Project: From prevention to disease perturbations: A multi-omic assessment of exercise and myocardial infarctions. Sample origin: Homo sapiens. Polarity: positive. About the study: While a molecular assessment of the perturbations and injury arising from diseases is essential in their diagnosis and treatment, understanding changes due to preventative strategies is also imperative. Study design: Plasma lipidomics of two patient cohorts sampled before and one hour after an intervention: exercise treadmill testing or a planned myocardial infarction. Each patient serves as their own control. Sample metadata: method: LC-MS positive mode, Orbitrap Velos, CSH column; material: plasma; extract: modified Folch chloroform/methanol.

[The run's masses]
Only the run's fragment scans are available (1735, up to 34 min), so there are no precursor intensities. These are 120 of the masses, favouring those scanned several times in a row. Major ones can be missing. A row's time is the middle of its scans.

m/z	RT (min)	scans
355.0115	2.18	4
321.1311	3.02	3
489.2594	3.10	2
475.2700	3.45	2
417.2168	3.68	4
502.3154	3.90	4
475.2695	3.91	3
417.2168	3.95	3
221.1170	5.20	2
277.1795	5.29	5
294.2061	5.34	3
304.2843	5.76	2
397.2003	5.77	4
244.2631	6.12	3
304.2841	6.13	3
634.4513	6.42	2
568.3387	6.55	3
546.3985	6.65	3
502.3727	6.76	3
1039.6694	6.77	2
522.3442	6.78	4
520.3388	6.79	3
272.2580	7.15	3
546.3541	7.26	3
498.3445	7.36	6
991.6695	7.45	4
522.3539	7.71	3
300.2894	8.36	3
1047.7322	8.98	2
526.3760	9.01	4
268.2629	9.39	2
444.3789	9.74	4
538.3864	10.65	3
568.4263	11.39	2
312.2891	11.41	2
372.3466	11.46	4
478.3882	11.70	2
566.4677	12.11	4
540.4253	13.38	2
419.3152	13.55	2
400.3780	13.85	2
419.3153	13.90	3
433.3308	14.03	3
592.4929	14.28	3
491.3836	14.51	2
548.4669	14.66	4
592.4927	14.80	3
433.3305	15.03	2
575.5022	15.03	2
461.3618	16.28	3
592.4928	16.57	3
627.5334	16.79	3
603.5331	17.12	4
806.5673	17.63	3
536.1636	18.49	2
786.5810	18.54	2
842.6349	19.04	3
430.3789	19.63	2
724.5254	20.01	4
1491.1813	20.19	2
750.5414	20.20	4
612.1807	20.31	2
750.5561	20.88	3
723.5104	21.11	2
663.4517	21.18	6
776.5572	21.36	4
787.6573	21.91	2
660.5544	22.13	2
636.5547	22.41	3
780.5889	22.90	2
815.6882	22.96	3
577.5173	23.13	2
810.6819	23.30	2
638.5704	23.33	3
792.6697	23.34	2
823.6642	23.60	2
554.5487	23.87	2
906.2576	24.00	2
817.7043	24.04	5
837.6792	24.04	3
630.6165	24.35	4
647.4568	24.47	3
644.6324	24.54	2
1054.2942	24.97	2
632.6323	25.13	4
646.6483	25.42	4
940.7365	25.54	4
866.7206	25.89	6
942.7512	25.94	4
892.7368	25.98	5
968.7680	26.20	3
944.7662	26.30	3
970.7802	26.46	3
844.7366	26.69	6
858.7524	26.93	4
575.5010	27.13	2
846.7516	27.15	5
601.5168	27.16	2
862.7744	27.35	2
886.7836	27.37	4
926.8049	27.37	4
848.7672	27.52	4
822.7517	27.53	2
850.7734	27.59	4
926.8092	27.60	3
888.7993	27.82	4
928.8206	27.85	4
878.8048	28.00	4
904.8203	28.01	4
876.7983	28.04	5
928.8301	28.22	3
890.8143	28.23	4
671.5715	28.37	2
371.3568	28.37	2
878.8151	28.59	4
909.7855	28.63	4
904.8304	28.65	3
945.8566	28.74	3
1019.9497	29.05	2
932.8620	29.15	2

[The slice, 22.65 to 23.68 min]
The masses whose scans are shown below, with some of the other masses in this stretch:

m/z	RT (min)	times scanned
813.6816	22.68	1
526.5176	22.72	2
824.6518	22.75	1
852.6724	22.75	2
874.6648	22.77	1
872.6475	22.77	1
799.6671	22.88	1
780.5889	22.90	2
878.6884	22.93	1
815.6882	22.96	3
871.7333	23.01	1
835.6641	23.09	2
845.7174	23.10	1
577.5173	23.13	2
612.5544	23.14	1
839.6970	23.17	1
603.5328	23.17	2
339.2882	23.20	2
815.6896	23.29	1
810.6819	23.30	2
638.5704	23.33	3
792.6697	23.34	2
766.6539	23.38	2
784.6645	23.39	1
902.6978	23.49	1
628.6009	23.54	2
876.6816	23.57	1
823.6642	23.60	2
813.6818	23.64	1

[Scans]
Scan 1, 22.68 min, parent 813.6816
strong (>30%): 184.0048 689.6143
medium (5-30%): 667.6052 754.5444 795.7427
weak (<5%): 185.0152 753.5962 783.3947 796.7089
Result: Best ion formula, uncertain: C47H94N2O6P+. A better scan would help confirm this.

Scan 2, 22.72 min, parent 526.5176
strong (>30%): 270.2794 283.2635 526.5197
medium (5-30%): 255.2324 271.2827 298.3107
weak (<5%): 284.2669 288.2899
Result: The ion is C33H68NO3+. A better scan would help confirm this.
Peak assignments: m/z 255.2324 C16H31O2+ | m/z 270.2794 C17H36NO+ | m/z 283.2635 C18H35O2+ | m/z 288.2899 C17H38NO2+ | m/z 298.3107 C19H40NO+ | m/z 526.5197 precursor

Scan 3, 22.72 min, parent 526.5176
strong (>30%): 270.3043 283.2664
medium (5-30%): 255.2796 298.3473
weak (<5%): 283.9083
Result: The ion is C33H68NO3+. A better scan would help confirm this.

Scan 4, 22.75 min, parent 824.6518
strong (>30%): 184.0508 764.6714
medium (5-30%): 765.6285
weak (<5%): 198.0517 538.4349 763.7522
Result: Best ion formula, uncertain: C48H91NO7P+. A better scan would help confirm this.

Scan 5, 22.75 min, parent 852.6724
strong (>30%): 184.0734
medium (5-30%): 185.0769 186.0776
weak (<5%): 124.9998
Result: [M+H]+ of PC O-42:5, C50H92NO7P. The selected precursor is its M+2 isotope peak.

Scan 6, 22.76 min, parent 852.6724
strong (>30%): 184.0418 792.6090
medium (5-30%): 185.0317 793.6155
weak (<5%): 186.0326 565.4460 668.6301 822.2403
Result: Best ion formula, uncertain: C50H93NO7P+. The selected precursor is its M+2 isotope peak.

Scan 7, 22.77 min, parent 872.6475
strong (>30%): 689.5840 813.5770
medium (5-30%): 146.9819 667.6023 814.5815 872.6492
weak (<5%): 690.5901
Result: Ion C50H92NNaO7P+, likely [M+Na]+ of C50H92NO7P; structure open. Likely class: Glycerophospholipids.
Peak assignments: m/z 146.9819 C2H5NaO4P+ | m/z 813.5770 C47H83NaO7P+ (C3H9N lost) | m/z 872.6492 precursor

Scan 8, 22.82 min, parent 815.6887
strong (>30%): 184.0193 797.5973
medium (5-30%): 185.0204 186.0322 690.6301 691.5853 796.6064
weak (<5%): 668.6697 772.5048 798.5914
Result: Best ion formula, uncertain: C47H94N2O6P+. The selected precursor is its M+2 isotope peak.

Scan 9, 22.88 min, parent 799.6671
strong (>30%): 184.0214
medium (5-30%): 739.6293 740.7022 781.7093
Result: Best ion formula, uncertain: C46H92N2O6P+. A better scan would help confirm this. Much of the strong signal is not assigned to this ion.

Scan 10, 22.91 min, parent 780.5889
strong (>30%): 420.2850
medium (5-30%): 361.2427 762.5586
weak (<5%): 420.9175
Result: Best ion formula, uncertain: C45H83NO7P+. A better scan would help confirm this.

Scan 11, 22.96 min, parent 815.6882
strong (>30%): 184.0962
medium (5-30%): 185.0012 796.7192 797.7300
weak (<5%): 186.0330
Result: Best ion formula, uncertain: C47H94N2O6P+. The selected precursor is its M+2 isotope peak.

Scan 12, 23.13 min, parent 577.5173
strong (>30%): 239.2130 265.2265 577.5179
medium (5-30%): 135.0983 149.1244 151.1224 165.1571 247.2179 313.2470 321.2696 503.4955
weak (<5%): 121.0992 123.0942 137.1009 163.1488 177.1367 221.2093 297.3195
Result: The ion is C37H69O4+. A better scan would help confirm this. Much of the strong signal is not assigned to this ion.

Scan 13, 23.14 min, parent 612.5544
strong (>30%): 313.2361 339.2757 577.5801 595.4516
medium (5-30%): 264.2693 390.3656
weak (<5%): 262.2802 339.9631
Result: Best ion formula, uncertain: C37H74NO5+.

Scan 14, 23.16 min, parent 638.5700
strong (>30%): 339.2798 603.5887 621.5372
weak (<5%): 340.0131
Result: Best ion formula, uncertain: C39H76NO5+.

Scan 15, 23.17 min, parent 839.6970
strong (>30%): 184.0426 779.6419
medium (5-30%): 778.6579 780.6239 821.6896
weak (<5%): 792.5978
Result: A weak lead: SM 44:3;O2, C49H95N2O6P, [M+H]+. A better scan would help confirm this.
Peak assignments: m/z 779.6419 C46H88N2O5P+ (C3H8O lost) | m/z 780.6239 C46H87NO6P+ (C3H9N lost) | m/z 821.6896 C49H94N2O5P+ (H2O lost)

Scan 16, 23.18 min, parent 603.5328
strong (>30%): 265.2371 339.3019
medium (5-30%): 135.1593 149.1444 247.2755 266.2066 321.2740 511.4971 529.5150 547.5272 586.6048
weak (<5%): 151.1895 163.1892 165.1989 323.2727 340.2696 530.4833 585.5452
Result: Best ion formula, uncertain: C39H71O4+. Much of the strong signal is not assigned to this ion.

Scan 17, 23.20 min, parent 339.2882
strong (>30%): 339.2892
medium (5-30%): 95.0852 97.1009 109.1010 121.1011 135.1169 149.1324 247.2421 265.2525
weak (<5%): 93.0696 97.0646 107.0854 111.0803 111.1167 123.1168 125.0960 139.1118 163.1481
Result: Ion C21H39O3+, likely [M+H-H2O]+ of C21H40O4; structure open.
Peak assignments: m/z 93.0696 C7H9+ | m/z 95.0852 C7H11+ | m/z 97.0646 C6H9O+ | m/z 97.1009 C7H13+ | m/z 107.0854 C8H11+ | m/z 109.1010 C8H13+ | m/z 111.0803 C7H11O+ | m/z 111.1167 C8H15+ | m/z 121.1011 C9H13+ | m/z 123.1168 C9H15+ | m/z 125.0960 C8H13O+ | m/z 135.1169 C10H15+ | m/z 139.1118 C9H15O+ | m/z 149.1324 C11H17+ (C10H22O3 lost) | m/z 163.1481 C12H19+ (C9H20O3 lost) | m/z 247.2421 C18H31+ (C3H8O3 lost) | m/z 265.2525 C18H33O+ (C3H6O2 lost) | m/z 339.2892 precursor

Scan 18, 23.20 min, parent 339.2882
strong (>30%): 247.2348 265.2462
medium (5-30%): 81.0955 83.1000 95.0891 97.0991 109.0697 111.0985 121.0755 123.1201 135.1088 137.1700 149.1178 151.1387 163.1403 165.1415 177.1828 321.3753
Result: The ion is C21H39O3+. A better scan would help confirm this. Much of the strong signal is not assigned to this ion.

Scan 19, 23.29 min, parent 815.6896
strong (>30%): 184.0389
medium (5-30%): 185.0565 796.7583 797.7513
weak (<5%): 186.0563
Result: A weak lead: SM 42:2;O2, C47H93N2O6P, [M+H]+. The selected precursor is its M+2 isotope peak.

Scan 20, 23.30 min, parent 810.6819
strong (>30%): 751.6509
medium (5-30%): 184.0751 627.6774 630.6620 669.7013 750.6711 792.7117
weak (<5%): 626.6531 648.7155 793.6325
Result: The ion is C48H92NO8+. A better scan would help confirm this.

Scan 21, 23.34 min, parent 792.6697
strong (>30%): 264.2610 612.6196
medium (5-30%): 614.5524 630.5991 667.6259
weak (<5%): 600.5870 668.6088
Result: A weak lead: HexCer 42:2;O2, C48H91NO8, [M+H-H2O]+. A better scan would help confirm this.
Peak assignments: m/z 612.6196 C43H80O+• | m/z 614.5524 C40H72NO3+ (C8H18O4 lost) | m/z 630.5991 C45H76N+

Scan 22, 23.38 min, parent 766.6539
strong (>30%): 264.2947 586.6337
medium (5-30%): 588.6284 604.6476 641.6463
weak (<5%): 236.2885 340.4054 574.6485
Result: The ion is C46H88NO7+. A better scan would help confirm this.

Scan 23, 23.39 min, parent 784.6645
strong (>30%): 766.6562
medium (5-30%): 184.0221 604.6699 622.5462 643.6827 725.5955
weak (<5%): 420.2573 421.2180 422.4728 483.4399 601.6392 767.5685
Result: Likely the lipid HexCer 40:1;O2 (C46H89NO8, [M+H]+). A better scan would help confirm this.
Peak assignments: m/z 725.5955 C43H81O8+ (C3H9N lost) | m/z 766.6562 C46H88NO7+ (H2O lost)

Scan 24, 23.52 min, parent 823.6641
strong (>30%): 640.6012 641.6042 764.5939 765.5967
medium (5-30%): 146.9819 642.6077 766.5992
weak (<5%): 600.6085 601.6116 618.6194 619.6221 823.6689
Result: Ion C46H93N2NaO6P+, likely [M+Na]+ of C46H93N2O6P; structure open. Likely class: Sphingolipids.
Peak assignments: m/z 146.9819 C2H5NaO4P+ | m/z 764.5939 C43H84NNaO6P+ (C3H9N lost) | m/z 823.6689 precursor

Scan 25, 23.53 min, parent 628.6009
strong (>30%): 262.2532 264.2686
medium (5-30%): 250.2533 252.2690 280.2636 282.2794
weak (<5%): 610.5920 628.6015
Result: [M+H-H2O]+ of Cer 42:3;O2, C42H79NO3 (rule-based lipid annotation).
Peak assignments: m/z 250.2533 C17H32N+ | m/z 252.2690 C17H34N+ | m/z 262.2532 C18H32N+ | m/z 264.2686 C18H34N+ | m/z 280.2636 C18H34NO+ | m/z 282.2794 C18H36NO+ | m/z 610.5920 C42H76NO+ (H2O lost) | m/z 628.6015 precursor

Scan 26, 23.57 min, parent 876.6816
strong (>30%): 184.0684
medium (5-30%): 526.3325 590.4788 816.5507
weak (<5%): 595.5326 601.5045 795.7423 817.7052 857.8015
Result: Best ion formula, uncertain: C52H95NO7P+. A better scan would help confirm this. Much of the strong signal is not assigned to this ion.

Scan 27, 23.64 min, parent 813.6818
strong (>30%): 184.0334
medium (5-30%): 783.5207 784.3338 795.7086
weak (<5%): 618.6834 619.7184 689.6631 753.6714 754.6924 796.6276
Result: Best ion formula, uncertain: C47H94N2O6P+. Much of the strong signal is not assigned to this ion.

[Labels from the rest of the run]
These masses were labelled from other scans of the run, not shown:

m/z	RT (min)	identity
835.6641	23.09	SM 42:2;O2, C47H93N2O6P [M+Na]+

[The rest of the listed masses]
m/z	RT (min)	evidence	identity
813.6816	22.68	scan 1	tentatively C47H94N2O6P+
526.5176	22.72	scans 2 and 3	probably C33H68NO3+
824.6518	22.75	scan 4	tentatively C48H91NO7P+
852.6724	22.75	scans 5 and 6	perhaps an isotope peak of C50H93NO7P+
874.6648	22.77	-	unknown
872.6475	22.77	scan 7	probably C50H92NO7P [M+Na]+
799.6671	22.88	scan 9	tentatively C46H92N2O6P+ (the spectrum may be mixed)
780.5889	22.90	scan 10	tentatively C45H83NO7P+
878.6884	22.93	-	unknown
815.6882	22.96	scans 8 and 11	perhaps an isotope peak of C47H94N2O6P+
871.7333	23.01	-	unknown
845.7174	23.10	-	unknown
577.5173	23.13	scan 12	probably C37H69O4+ (the spectrum may be mixed)
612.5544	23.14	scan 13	tentatively C37H74NO5+
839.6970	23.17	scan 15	tentatively SM 44:3;O2, C49H95N2O6P [M+H]+
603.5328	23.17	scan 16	tentatively C39H71O4+ (the spectrum may be mixed)
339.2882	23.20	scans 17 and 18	probably C21H40O4 [M+H-H2O]+
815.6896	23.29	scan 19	perhaps an isotope peak of C47H94N2O6P+
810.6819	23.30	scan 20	probably C48H92NO8+
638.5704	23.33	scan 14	tentatively C39H76NO5+
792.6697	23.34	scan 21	tentatively HexCer 42:2;O2, C48H91NO8 [M+H-H2O]+
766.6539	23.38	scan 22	probably C46H88NO7+
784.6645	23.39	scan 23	likely HexCer 40:1;O2, C46H89NO8 [M+H]+
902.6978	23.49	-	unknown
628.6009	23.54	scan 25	Cer 42:3;O2, C42H79NO3 [M+H-H2O]+
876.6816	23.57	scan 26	tentatively C52H95NO7P+ (the spectrum may be mixed)
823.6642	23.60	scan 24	probably C46H93N2O6P [M+Na]+
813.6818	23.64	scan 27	tentatively C47H94N2O6P+ (the spectrum may be mixed)